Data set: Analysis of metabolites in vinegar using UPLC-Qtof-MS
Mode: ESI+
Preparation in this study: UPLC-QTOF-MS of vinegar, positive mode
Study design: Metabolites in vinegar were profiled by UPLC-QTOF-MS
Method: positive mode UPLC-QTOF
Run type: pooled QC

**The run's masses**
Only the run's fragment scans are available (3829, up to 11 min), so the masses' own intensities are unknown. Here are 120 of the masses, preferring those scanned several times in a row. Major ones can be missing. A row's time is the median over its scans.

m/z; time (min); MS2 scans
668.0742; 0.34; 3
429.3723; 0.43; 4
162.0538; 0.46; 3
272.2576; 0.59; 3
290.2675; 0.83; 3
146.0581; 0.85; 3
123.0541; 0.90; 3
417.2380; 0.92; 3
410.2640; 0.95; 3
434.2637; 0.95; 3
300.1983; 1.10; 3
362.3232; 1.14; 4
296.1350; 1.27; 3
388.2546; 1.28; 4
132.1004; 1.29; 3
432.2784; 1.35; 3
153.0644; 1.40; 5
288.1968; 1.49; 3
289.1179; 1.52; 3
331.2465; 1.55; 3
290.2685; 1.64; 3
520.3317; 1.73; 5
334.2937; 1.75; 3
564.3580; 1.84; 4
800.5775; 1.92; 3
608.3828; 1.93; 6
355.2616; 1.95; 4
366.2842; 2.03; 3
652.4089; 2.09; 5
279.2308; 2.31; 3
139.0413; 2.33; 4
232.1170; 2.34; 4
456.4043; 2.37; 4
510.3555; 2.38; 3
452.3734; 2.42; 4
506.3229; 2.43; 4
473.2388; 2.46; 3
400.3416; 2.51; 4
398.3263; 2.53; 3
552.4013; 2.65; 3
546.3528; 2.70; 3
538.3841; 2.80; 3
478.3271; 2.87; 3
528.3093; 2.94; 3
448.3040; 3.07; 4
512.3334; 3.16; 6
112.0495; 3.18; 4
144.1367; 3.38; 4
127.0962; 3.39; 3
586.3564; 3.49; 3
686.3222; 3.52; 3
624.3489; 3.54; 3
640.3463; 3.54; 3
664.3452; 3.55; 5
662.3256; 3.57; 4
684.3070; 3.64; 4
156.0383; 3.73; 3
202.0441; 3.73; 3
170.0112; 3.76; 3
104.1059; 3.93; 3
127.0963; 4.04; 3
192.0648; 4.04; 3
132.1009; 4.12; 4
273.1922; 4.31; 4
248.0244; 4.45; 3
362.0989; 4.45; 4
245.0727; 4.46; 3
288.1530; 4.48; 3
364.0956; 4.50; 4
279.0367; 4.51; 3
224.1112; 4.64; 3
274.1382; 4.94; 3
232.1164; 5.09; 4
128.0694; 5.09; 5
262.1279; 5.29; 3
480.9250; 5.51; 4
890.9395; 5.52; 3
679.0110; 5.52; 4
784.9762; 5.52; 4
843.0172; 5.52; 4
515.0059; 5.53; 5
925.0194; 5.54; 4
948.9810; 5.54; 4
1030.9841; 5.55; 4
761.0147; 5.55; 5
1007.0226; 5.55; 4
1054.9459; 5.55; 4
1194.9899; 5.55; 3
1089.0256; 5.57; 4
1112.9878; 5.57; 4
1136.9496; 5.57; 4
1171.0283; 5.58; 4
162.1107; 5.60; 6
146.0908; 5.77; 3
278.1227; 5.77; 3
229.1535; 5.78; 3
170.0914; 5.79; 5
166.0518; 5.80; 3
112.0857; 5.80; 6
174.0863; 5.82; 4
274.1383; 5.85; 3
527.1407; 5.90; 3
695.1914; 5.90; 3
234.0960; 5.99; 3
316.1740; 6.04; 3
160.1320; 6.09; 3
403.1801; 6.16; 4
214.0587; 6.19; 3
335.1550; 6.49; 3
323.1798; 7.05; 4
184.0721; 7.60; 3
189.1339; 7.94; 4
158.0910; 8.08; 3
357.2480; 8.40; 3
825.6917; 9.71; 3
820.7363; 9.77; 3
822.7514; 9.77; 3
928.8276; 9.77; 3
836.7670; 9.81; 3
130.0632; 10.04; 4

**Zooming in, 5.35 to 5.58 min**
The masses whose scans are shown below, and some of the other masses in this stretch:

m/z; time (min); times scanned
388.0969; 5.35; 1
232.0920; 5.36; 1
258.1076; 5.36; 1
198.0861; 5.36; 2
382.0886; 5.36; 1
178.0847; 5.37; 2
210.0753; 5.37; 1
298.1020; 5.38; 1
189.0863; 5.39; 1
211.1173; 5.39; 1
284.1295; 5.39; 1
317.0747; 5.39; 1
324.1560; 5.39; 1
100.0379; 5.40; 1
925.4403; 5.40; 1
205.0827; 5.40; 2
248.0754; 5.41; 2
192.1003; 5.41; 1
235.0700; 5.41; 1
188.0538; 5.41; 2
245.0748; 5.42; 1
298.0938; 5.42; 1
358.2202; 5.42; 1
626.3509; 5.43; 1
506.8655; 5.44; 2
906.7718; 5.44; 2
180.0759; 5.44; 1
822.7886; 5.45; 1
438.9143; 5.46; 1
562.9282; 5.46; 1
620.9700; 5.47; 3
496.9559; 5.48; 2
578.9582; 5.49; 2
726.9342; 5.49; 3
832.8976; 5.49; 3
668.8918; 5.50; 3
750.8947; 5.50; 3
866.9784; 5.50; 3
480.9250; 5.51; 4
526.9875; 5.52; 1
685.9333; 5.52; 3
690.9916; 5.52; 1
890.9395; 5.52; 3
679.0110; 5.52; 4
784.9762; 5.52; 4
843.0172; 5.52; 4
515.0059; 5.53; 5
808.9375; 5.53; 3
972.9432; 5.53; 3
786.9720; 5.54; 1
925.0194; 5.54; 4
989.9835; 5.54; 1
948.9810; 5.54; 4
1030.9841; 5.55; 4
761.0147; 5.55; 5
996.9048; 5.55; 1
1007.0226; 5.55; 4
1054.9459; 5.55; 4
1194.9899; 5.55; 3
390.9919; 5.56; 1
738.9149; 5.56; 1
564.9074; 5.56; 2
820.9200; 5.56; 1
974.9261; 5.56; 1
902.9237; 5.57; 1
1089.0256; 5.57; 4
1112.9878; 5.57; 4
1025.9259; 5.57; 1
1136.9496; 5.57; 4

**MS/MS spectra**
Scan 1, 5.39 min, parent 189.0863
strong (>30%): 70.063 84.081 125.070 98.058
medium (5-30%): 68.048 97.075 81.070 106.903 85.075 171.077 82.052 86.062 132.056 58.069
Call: Tentative composition C7H13N2O4+.
Assigned peaks: 68.048 C4H6N+; 70.063 C4H8N+; 81.070 C6H9+; 84.081 C5H10N+; 85.075 C4H9N2+; 97.075 C5H9N2+ (loss of C2H4O4); 98.058 C5H8NO+ (loss of C2H5NO3); 125.070 C6H9N2O+ (loss of CH2O2 + H2O); 171.077 C7H11N2O3+ (loss of H2O)
Ranked candidates for C7H12N2O4 [M+H]+: Tabtoxinine-delta-lactam, NCC1(O)CCC(C(=O)O)NC1=O, p=0.08; 2,3-dihydroxy-5-methylpiperazine-1,4-dicarbaldehyde, CC1CN(C=O)C(O)C(O)N1C=O, p=0.03; a-Amino-3-hydroxy-2-oxo-3-azetidinebutanoic acid, NC(CCC1(O)CN=C1O)C(=O)O, p=0.03; not listed, p=0.86

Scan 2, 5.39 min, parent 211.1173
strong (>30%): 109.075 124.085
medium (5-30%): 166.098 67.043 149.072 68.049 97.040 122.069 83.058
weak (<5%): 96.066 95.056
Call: Ion formula C9H15N4O2+; adduct and structure open. Likely class: Carboxylic acids and derivatives.
Assigned peaks: 68.049 C4H6N+; 83.058 C4H7N2+; 97.040 C4H5N2O+; 109.075 C6H9N2+; 122.069 C6H8N3+ (loss of C3H7NO2); 124.085 C6H10N3+ (loss of C3H5NO2); 149.072 C8H9N2O+ (loss of CH6N2O); 166.098 C8H12N3O+ (loss of CH3NO)

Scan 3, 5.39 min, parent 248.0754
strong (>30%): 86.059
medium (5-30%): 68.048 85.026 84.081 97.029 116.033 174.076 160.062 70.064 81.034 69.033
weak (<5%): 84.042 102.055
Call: Low-mass fragments fit 116.033 C4H6NO3+, 86.059 C4H8NO+, 84.081 C5H10N+, 70.064 C4H8N+. Formula: undetermined. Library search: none.

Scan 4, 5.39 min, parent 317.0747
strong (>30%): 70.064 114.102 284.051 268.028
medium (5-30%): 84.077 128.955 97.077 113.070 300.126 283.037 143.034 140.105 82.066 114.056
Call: Low-mass fragments fit 97.077 C5H9N2+, 82.066 C5H8N+, 70.064 C4H8N+. Commonly read as 70.064 (proline immonium), though other structures fit. Formula: undetermined. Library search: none.

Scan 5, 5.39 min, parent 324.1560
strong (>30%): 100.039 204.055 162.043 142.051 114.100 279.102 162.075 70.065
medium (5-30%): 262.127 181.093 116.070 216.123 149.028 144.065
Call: Low-mass fragments fit 116.070 C5H10NO2+, 114.100 C5H12N3+, 70.065 C4H8N+. Commonly read as 70.065 (proline immonium), though other structures fit. Formula: undetermined. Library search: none.

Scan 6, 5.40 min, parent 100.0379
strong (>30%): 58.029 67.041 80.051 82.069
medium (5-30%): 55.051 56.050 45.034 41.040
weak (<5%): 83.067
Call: Low-mass fragments fit 58.029 C2H4NO+, 45.034 C2H5O+. Formula: undetermined. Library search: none.

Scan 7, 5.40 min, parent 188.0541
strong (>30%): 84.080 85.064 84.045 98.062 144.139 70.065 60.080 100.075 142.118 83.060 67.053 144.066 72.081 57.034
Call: Tentative composition C7H10NO5+. The call may need more than this one scan.
Assigned peaks: 57.034 C3H5O+; 67.053 C5H7+; 70.065 C4H8N+; 72.081 C4H10N+; 84.045 C4H6NO+; 85.064 C5H9O+; 100.075 C5H10NO+ (loss of C2O4); 144.066 C6H10NO3+ (loss of CO2)

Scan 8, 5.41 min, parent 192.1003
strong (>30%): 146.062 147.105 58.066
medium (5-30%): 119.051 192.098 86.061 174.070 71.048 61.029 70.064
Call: Low-mass fragments fit 86.061 C4H8NO+, 70.064 C4H8N+, 61.029 C2H5O2+, 58.066 C3H8N+. Formula: undetermined. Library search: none.

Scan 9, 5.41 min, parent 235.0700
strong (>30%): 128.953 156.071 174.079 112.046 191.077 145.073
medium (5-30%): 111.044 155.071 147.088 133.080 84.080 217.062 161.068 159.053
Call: Low-mass fragments fit 84.080 C5H10N+. Commonly read as 84.080 (lysine or pipecolate immonium), though other structures fit. Formula: undetermined. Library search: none.

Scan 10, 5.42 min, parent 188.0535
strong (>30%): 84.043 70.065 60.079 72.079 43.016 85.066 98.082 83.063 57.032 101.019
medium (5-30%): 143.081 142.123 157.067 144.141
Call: Candidate ion formulas, none certain: C8H11FNOS+ 0.74; C7H10NO5+ 0.24. The first would be C8H10FNOS as [M+H]+. Assuming C8H11FNOS+: peaks explained: 85.066 C5H9O+, 84.043 C4H6NO+, 72.079 C4H10N+, 70.065 C4H8N+, 57.032 C3H5O+, 43.016 C2H3O+. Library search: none.

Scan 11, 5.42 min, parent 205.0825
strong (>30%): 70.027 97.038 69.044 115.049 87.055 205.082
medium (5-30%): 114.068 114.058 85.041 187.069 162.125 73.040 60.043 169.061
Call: Precursor loses C5H8O4 to 73.040. Candidate ion formulas, none certain: C7H13N2O5+ 0.62. The first would be C7H12N2O5 as [M+H]+. Assuming C7H13N2O5+: assigned ions: 187.069 C7H11N2O4+, 169.061 C7H9N2O3+, 115.049 C4H7N2O2+, 97.038 C4H5N2O+, 87.055 C3H7N2O+, 73.040 C2H5N2O+, 70.027 C3H4NO+, 69.044 C3H5N2+, 60.043 C2H6NO+. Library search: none.

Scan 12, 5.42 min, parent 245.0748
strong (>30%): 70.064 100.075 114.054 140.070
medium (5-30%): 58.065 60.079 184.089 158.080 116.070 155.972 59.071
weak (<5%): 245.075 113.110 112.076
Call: C9H13N2O6+; most likely C9H12N2O6 as [M+H]+. No structure assigned.
Assigned peaks: 58.065 C3H8N+; 60.079 C3H10N+; 70.064 C4H8N+; 100.075 C5H10NO+; 112.076 C6H10NO+; 114.054 C5H8NO2+; 116.070 C5H10NO2+; 140.070 C7H10NO2+; 158.080 C7H12NO3+ (loss of C2HNO3); 245.075 precursor

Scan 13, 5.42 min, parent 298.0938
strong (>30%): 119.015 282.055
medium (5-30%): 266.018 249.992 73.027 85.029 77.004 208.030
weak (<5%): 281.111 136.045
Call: Tentative composition C10H20NO7S+.
Assigned peaks: 73.027 C3H5O2+; 77.004 C2H5OS+; 85.029 C4H5O2+; 119.015 C4H7O2S+

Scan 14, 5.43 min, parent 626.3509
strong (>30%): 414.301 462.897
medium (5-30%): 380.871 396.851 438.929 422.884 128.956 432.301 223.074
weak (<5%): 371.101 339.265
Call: Tentative composition C32H52NO11+.
Assigned peaks: 223.074 C15H11O2+; 339.265 C24H35O+; 414.301 C26H40NO3+

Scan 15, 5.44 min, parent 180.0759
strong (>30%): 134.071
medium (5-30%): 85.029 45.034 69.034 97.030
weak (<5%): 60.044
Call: C8H10N3O2+; most likely C8H9N3O2 as [M+H]+. No structure assigned.
Assigned peaks: 45.034 C2H5O+; 60.044 C2H6NO+; 69.034 C4H5O+; 85.029 C4H5O2+ (loss of C4H5N3); 134.071 C7H8N3+ (loss of CH2O2)
Ranked candidates for C8H9N3O2 [M+H]+: 5,6,7,8-tetrahydropyrido[3,4-b]pyrazine-7-carboxylic acid, O=C(O)C1Cc2nccnc2CN1, p=0.11; not listed, p=0.89

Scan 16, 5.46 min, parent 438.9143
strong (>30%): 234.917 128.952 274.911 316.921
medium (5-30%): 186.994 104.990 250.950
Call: Likely inorganic or metal-containing ion.

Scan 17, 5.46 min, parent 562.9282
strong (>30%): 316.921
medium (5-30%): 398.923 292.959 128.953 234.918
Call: Likely inorganic or metal-containing ion.

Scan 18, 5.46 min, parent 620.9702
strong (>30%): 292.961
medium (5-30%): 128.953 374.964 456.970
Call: Likely inorganic or metal-containing ion.

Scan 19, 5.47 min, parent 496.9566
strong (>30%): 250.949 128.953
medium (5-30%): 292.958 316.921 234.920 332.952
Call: Likely inorganic or metal-containing ion.

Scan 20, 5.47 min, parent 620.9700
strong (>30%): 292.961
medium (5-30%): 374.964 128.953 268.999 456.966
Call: Likely inorganic or metal-containing ion.

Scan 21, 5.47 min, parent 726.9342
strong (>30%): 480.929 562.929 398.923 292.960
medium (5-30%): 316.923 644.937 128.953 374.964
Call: Reads as salt cluster ion (C14H24O18PNa6K2+).

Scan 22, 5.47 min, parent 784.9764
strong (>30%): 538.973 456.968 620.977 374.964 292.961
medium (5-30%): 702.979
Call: Reads as salt cluster ion (C16H27O20Na9K+).

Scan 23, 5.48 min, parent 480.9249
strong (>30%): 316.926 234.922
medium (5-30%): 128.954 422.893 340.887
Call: Likely inorganic or metal-containing ion.

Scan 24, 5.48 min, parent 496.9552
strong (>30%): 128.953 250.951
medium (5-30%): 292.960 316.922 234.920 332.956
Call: Likely inorganic or metal-containing ion.

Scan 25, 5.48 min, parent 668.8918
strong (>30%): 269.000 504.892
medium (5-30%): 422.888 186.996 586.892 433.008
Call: Likely inorganic or metal-containing ion. This scan alone may not settle the call.

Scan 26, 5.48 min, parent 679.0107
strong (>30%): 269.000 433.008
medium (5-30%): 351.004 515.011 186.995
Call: Reads as salt cluster ion (C16H24O16Na9+).

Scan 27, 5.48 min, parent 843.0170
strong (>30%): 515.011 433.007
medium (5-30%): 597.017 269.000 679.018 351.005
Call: Reads as salt cluster ion (C20H30O20Na11+).

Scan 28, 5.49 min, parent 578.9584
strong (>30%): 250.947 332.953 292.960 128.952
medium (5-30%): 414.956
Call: Likely inorganic or metal-containing ion.

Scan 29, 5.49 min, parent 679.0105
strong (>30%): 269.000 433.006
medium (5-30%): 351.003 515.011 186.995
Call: Reads as salt cluster ion (C16H24O16Na9+).

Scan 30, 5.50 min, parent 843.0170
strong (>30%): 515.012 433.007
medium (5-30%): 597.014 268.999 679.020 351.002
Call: Reads as salt cluster ion (C20H30O20Na11+).

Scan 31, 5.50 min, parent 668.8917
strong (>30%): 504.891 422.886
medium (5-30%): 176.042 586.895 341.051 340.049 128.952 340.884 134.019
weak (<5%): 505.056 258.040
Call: Likely inorganic or metal-containing ion. This scan alone may not settle the call.

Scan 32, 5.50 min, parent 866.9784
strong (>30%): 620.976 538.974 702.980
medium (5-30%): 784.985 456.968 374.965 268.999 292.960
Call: Reads as salt cluster ion (C18H28O20F3Na9K+).

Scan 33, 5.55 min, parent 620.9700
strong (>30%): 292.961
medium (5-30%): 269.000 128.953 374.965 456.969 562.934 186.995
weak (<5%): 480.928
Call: Likely inorganic or metal-containing ion.

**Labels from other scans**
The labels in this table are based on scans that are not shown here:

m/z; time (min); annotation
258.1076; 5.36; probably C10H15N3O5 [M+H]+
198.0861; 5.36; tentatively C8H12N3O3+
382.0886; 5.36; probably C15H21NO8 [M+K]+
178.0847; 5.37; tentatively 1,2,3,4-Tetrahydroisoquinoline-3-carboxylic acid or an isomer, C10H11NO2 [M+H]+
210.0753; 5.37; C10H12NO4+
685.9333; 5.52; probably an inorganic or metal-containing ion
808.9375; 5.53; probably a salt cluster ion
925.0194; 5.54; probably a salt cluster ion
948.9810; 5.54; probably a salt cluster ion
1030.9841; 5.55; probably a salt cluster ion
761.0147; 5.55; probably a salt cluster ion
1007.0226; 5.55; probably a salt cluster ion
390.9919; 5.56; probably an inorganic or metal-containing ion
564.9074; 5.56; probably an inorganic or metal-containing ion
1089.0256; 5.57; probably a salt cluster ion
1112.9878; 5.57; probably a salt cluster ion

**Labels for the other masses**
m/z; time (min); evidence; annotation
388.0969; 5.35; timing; probably [M+2Na-H]+ of the molecule that gives 382.0886 (C15H21NO8)
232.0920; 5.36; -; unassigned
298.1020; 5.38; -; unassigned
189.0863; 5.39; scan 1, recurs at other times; tentatively C7H13N2O4+ (perhaps background, or a peak's tail)
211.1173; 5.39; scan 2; C9H15N4O2+
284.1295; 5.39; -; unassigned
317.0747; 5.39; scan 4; unassigned
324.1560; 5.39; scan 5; unassigned
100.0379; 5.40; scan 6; unassigned
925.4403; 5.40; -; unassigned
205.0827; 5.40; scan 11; unassigned
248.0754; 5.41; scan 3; unassigned
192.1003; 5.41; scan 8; unassigned
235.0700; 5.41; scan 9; unassigned
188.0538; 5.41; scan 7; tentatively C7H10NO5+
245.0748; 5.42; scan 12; probably C9H12N2O6 [M+H]+
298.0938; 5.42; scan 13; tentatively C10H20NO7S+
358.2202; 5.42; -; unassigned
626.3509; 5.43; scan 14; tentatively C32H52NO11+
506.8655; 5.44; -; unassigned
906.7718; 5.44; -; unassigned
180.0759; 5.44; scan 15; probably C8H9N3O2 [M+H]+
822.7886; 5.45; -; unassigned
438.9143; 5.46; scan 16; probably an inorganic or metal-containing ion
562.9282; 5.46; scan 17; probably an inorganic or metal-containing ion
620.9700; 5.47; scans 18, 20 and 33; probably an inorganic or metal-containing ion
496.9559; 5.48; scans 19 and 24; probably an inorganic or metal-containing ion
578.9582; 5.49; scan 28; probably an inorganic or metal-containing ion
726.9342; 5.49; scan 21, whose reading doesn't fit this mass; unassigned
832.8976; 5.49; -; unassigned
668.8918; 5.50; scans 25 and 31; probably an inorganic or metal-containing ion
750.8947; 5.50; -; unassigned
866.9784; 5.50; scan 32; probably a salt cluster ion
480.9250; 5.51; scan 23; probably an inorganic or metal-containing ion
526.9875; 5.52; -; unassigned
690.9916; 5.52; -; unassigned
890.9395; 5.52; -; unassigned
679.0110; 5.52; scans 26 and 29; probably a salt cluster ion
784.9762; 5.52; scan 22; probably a salt cluster ion
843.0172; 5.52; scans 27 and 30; probably a salt cluster ion
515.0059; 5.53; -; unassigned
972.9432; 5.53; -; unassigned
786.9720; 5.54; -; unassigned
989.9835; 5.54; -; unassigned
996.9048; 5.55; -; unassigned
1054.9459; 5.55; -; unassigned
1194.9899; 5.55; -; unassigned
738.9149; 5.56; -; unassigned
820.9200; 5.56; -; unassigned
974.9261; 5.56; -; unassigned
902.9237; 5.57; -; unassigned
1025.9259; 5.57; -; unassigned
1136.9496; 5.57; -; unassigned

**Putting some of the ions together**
- At 5.36 min, 2 masses probably come from one molecule, C15H21NO8: 382.0886 [M+K]+ and 388.0969 [M+2Na-H]+.